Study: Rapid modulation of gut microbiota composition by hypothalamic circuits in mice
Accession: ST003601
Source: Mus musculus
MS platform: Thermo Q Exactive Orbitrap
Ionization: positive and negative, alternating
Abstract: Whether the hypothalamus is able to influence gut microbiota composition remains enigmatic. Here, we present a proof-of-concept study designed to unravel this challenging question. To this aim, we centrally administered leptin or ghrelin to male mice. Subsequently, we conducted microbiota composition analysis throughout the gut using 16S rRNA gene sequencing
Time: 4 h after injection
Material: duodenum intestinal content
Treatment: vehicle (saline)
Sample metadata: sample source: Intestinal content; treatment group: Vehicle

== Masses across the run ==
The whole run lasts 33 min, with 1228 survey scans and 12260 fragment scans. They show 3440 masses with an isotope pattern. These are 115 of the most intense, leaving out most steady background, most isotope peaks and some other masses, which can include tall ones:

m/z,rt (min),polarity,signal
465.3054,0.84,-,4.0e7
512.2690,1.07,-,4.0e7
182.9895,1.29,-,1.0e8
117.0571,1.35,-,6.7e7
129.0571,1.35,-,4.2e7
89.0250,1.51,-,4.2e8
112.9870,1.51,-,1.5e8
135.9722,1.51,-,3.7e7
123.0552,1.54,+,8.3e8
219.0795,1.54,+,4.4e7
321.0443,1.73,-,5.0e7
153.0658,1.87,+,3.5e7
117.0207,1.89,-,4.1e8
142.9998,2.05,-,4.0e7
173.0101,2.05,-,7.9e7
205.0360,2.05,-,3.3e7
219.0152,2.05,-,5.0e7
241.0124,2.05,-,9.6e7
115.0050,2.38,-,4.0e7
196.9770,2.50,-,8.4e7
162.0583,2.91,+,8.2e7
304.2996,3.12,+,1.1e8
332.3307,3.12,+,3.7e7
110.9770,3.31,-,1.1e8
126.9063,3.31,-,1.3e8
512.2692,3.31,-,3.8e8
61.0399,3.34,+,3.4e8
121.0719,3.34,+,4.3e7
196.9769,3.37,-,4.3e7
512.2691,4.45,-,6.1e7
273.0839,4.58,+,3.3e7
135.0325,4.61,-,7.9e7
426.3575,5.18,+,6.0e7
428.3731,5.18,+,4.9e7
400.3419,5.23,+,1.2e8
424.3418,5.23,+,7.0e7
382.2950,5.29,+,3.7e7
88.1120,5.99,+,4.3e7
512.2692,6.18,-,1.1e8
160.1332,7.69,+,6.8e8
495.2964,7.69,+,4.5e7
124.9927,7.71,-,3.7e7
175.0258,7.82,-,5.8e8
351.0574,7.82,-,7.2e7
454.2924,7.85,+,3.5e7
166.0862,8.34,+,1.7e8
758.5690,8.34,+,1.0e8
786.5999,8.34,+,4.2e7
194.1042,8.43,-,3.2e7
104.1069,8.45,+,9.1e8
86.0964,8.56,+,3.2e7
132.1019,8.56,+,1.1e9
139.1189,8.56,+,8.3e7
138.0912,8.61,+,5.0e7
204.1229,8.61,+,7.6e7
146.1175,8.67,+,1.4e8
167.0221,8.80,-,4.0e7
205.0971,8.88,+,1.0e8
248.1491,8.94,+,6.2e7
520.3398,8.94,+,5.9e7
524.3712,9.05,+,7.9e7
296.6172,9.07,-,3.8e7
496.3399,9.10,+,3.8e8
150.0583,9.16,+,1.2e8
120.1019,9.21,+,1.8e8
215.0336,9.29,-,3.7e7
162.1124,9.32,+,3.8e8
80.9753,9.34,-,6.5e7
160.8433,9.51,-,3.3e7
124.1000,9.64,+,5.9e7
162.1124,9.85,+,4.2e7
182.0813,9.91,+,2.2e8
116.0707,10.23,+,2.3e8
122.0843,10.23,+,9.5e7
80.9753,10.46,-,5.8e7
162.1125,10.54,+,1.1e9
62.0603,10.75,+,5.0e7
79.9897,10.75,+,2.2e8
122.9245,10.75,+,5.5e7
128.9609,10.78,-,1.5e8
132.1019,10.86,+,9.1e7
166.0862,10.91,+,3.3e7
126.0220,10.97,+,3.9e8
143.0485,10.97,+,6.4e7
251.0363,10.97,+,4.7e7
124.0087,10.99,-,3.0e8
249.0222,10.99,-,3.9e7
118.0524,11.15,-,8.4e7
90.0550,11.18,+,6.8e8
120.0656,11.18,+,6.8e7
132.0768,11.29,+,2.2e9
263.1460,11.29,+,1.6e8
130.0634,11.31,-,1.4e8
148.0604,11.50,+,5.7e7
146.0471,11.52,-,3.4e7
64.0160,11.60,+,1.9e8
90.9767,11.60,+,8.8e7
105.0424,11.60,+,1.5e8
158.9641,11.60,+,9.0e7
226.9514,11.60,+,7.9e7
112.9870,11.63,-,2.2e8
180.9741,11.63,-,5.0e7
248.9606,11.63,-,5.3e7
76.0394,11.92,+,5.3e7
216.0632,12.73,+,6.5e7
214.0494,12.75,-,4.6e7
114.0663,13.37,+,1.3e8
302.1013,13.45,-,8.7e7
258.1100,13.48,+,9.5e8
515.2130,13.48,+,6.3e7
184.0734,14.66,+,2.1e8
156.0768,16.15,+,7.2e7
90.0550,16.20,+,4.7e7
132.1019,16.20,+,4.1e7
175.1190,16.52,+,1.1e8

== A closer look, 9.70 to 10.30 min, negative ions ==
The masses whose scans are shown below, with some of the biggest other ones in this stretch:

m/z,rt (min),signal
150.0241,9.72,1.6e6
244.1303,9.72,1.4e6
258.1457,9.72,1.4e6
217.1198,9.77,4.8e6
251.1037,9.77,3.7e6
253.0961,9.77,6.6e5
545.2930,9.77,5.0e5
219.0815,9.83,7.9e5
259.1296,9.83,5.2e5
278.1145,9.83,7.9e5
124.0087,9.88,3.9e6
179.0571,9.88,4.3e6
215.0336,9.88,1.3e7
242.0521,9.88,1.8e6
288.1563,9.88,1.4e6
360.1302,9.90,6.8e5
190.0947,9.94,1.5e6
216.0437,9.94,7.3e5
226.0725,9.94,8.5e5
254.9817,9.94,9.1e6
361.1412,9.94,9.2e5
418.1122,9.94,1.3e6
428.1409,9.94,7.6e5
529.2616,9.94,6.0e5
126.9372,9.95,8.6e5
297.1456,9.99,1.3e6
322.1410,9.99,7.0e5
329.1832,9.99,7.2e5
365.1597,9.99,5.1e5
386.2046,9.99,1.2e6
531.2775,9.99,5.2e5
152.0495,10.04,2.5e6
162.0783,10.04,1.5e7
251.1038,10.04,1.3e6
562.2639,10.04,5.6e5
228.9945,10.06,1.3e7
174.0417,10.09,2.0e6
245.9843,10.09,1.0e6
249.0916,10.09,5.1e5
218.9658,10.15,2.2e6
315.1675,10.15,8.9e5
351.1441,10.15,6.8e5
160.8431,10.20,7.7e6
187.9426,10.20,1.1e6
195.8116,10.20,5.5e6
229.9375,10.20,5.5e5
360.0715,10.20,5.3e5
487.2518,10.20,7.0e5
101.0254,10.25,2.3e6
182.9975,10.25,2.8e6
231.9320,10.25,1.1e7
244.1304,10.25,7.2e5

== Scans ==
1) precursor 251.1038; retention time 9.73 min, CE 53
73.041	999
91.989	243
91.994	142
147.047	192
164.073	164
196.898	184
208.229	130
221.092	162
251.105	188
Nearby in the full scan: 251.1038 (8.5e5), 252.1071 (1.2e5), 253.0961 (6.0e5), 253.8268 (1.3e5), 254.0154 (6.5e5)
Ion formula probably C12H15N2O4-. A better scan would help confirm this.

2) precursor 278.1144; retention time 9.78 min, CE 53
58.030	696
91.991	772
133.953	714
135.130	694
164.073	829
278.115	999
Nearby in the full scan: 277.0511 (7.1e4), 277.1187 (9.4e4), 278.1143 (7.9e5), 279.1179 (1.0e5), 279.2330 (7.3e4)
Ion formula probably C13H16N3O4-. A better scan would help confirm this.

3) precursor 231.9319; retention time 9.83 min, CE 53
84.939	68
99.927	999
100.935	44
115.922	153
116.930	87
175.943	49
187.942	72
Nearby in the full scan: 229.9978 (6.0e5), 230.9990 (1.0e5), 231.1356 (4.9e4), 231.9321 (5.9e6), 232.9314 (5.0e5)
Reads as inorganic or metal-containing ion.

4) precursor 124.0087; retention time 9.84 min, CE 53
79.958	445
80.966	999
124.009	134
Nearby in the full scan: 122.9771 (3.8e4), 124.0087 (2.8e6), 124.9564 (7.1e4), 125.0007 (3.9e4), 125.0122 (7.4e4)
Reads as inorganic or metal-containing ion.

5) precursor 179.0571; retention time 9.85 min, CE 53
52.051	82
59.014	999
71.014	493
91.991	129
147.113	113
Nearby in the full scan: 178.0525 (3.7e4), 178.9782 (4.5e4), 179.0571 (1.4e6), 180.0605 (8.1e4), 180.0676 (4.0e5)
Ion formula probably C7H7N4O2-.
Peak formulas, by exact mass: m/z 59.014 C2H3O2-; m/z 71.014 C3H3O2-

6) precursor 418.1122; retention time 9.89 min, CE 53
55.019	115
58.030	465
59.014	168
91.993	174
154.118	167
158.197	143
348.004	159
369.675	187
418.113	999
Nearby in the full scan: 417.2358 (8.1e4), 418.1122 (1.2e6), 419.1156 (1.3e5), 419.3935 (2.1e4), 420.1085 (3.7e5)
Small ions: 59.014 C2H3O2-, 58.030 C2H4NO-, 55.019 C3H3O-. No confident formula. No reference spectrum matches.

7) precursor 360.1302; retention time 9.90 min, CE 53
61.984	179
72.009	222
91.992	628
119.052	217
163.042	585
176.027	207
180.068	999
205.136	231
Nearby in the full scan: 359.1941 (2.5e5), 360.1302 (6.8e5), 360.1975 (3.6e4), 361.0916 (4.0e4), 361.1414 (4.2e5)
Neutral losses: C6H12O6 to 180.068. Small ions: 72.009 C2H2NO2-. No confident formula. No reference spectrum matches.

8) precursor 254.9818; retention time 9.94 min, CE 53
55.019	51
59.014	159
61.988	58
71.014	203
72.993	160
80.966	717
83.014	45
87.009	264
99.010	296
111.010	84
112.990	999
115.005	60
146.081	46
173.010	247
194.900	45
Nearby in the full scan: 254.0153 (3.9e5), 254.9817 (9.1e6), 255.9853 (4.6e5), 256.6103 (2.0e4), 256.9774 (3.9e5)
Likely formula C6H8O9S ([M-H]-, ion C6H7O9S-).
Peak formulas, by exact mass: m/z 55.019 C3H3O-; m/z 59.014 C2H3O2-; m/z 71.014 C3H3O2-; m/z 72.993 C2HO3-; m/z 80.966 HO3S-; m/z 83.014 C4H3O2-; m/z 87.009 C3H3O3-; m/z 99.010 C4H3O3-; m/z 173.010 C6H5O6- (loss of H2O3S)
Candidates for C6H8O9S [M-H]-, with the chance of each: 0.21 ascorbic acid 2-sulfate, O=C1OC(C(O)CO)C(O)=C1OS(=O)(=O)O; 0.08 Ascorbic acid 3-sulfate, O=C1OC(C(O)CO)C(OS(=O)(=O)O)=C1O; 0.05 O=C1OC(C(O)CO)(S(=O)(=O)O)C(O)=C1O; 0.66 other

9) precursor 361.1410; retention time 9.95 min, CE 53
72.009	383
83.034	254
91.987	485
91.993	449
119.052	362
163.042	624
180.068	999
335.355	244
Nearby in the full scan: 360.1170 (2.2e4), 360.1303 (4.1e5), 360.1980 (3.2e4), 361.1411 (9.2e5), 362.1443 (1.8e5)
Composition C18H21N2O6-; not identified further.

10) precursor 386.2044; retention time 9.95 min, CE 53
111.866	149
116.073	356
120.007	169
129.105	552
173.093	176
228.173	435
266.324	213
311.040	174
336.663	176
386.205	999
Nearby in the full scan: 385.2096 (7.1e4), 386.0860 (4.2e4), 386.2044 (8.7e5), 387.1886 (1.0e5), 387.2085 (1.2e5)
Ion formula probably C16H28N5O6-.

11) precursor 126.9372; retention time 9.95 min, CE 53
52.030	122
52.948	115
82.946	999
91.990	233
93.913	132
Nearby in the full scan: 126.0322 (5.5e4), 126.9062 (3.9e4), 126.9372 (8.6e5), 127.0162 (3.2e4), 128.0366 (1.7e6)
Reads as inorganic or metal-containing ion.

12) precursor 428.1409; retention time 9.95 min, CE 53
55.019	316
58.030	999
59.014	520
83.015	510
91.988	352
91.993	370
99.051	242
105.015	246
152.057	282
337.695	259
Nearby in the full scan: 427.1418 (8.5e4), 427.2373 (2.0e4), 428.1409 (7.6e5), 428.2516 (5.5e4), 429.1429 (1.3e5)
Ion formula probably C15H26NO13-.
Peak formulas, by exact mass: m/z 55.019 C3H3O-; m/z 58.030 C2H4NO-; m/z 59.014 C2H3O2-; m/z 83.015 C4H3O2-; m/z 152.057 C4H10NO5-
Candidates for C14H25NO11 [M+HCOO]-, with the chance of each: 0.22 beta-Galf-(1->4)-GlcpNAc, CC(=O)NC1C(O)OC(CO)C(OC2OC(C(O)CO)C(O)C2O)C1O; 0.07 CC(=O)NC1C(OC(C(O)CO)C(O)C(O)C=O)OC(CO)C(O)C1O; 0.04 alpha-Galf-(1->3)-GlcpNAc, CC(=O)NC1C(O)OC(CO)C(O)C1OC1OC(C(O)CO)C(O)C1O; 0.67 other

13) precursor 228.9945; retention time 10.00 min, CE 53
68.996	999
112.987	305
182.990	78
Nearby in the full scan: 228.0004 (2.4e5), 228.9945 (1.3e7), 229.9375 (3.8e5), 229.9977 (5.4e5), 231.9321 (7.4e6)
Ion formula probably C4H3F6O4-.
Peak formulas, by exact mass: m/z 68.996 CF3-; m/z 182.990 C3HF6O2- (loss of CH2O2)

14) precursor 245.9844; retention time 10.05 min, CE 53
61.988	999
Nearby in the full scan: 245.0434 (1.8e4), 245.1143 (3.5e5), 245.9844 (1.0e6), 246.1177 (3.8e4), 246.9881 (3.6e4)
Ranked ion formulas (unconfirmed): C4H9NO7PS-, score 0.55. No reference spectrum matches.

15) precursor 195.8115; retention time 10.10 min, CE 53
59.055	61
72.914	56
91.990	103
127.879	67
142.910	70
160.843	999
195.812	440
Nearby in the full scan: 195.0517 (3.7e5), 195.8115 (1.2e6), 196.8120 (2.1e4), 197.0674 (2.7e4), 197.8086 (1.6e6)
Reads as inorganic or metal-containing ion.

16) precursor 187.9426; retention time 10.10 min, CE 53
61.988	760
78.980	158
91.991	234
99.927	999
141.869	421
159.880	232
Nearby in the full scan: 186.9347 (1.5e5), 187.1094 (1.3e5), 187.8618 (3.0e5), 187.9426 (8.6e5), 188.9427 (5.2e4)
Reads as inorganic or metal-containing ion.

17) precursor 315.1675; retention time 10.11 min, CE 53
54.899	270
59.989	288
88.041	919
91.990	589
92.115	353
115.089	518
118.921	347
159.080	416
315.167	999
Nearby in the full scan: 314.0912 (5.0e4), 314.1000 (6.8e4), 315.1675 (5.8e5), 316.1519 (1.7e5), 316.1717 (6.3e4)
Likely formula C13H24N4O5 ([M-H]-, ion C13H23N4O5-). A better scan would help confirm this.
Peak formulas, by exact mass: m/z 88.041 C3H6NO2-; m/z 159.080 C9H9N3-•; m/z 315.167 C13H23N4O5- precursor

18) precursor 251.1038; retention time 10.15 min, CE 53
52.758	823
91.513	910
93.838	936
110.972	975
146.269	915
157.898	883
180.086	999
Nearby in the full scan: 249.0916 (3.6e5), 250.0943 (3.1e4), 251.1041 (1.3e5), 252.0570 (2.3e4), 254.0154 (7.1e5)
Ion formula probably C12H15N2O4-. Much of the strong signal is not assigned to this ion.

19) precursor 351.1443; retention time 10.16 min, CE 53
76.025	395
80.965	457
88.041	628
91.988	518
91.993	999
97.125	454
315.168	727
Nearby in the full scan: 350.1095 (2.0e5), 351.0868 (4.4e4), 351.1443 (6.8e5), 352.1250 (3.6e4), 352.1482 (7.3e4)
Elutes with scan 17, and the two masses fit one molecule, C13H24N4O5, as [M-H]- there and [M+Cl]- here. The ion is then C13H24ClN4O5-.

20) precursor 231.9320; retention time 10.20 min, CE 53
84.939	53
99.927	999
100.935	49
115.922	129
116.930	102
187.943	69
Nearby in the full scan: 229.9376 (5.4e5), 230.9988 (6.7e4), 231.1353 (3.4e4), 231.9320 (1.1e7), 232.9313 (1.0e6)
Reads as inorganic or metal-containing ion.

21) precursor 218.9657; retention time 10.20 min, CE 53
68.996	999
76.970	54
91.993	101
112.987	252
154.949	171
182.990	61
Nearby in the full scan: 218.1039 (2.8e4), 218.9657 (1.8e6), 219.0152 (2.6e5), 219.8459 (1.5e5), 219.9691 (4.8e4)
Likely formula C3H2F6O2 ([M+Cl]-, ion C3H2ClF6O2-).
Peak formulas, by exact mass: m/z 68.996 CF3-
Candidates for C3H2F6O2 [M+Cl]-, with the chance of each: 0.57 1,1,1,3,3,3-hexafluoropropane-2,2-diol, OC(O)(C(F)(F)F)C(F)(F)F; 0.43 other

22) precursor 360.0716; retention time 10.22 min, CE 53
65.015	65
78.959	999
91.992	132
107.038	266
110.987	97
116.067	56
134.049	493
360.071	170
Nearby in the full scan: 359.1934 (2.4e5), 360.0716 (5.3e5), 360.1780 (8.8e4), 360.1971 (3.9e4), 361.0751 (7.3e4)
Tentatively COP(=O)(O)OCC1OC(n2cnc3c(N)ncnc32)C(O)C1O (C11H16N5O7P, [M-H]-). Class: Purine nucleotides.
Peak formulas, by exact mass: m/z 65.015 C3HN2-; m/z 78.959 O3P-; m/z 360.071 C11H15N5O7P- precursor
Candidates for C11H16N5O7P [M-H]-, with the chance of each: 0.68 COP(=O)(O)OCC1OC(n2cnc3c(N)ncnc32)C(O)C1O; 0.07 COP(=O)(O)OC1C(CO)OC(n2cnc3c(N)ncnc32)C1O; 0.03 2'-O-methyladenosine 5'-monophosphate, COC1C(O)C(COP(=O)(O)O)OC1n1cnc2c(N)ncnc21; 0.22 other

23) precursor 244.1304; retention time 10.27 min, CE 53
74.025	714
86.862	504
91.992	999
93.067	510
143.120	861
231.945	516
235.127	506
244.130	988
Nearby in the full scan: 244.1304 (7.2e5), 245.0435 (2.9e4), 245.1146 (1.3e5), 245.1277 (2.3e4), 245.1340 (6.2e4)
Composition C10H18N3O4-; not identified further. A better scan would help confirm this.

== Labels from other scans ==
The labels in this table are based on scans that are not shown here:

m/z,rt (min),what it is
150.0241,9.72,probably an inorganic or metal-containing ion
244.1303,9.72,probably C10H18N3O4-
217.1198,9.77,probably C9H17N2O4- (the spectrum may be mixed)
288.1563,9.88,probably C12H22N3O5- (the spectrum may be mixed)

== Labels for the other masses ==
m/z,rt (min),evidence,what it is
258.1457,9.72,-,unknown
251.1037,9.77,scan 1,tentatively C12H15N2O4-
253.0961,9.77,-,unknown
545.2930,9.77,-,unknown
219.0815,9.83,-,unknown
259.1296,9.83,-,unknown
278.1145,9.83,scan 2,tentatively C13H16N3O4-
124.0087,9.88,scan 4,probably an inorganic or metal-containing ion
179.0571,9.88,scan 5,"tentatively C7H7N4O2-, which with 215.0336 and 242.0521 fits [M-H]- of C7H8N4O2"
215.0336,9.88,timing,probably [M+Cl]- of the molecule that gives 179.0571 (tentatively C7H8N4O2)
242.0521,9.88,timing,probably [M+NO3]- of the molecule that gives 179.0571 (tentatively C7H8N4O2)
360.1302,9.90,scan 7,unknown
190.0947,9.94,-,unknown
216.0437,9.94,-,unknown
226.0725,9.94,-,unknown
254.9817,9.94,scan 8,probably C6H8O9S [M-H]-
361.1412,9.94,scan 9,probably C18H21N2O6-
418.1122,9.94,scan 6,unknown
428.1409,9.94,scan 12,tentatively C15H26NO13-
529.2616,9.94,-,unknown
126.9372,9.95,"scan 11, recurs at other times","probably an inorganic or metal-containing ion (perhaps background, or a peak's tail)"
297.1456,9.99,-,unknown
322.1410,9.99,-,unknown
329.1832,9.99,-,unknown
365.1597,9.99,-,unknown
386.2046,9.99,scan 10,tentatively C16H28N5O6-
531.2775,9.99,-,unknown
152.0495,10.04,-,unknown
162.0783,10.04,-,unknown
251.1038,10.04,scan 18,tentatively C12H15N2O4- (the spectrum may be mixed)
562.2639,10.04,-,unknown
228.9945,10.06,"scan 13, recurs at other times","tentatively C4H3F6O4- (perhaps background, or a peak's tail)"
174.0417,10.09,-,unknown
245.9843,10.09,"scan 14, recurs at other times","unknown (perhaps background, or a peak's tail)"
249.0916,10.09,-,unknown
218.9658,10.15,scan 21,probably C3H2F6O2 [M+Cl]-
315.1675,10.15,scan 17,probably C13H24N4O5 [M-H]-
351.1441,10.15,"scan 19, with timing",probably [M+Cl]- of the molecule that gives 315.1675 (C13H24N4O5)
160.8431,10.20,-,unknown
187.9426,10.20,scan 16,probably an inorganic or metal-containing ion
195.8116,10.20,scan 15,probably an inorganic or metal-containing ion
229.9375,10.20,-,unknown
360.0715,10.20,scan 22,"tentatively COP(=O)(O)OCC1OC(n2cnc3c(N)ncnc32)C(O)C1O, C11H16N5O7P [M-H]-"
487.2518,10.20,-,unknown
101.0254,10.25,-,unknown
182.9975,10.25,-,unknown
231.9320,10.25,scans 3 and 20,probably an inorganic or metal-containing ion
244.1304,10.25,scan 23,probably C10H18N3O4-

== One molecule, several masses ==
- At 9.88 min, 3 masses probably come from one molecule, C7H8N4O2: 179.0571 [M-H]-, 215.0336 [M+Cl]- and 242.0521 [M+NO3]-.
- At 10.15 min, 2 masses probably come from one molecule, C13H24N4O5: 315.1675 [M-H]- and 351.1441 [M+Cl]-.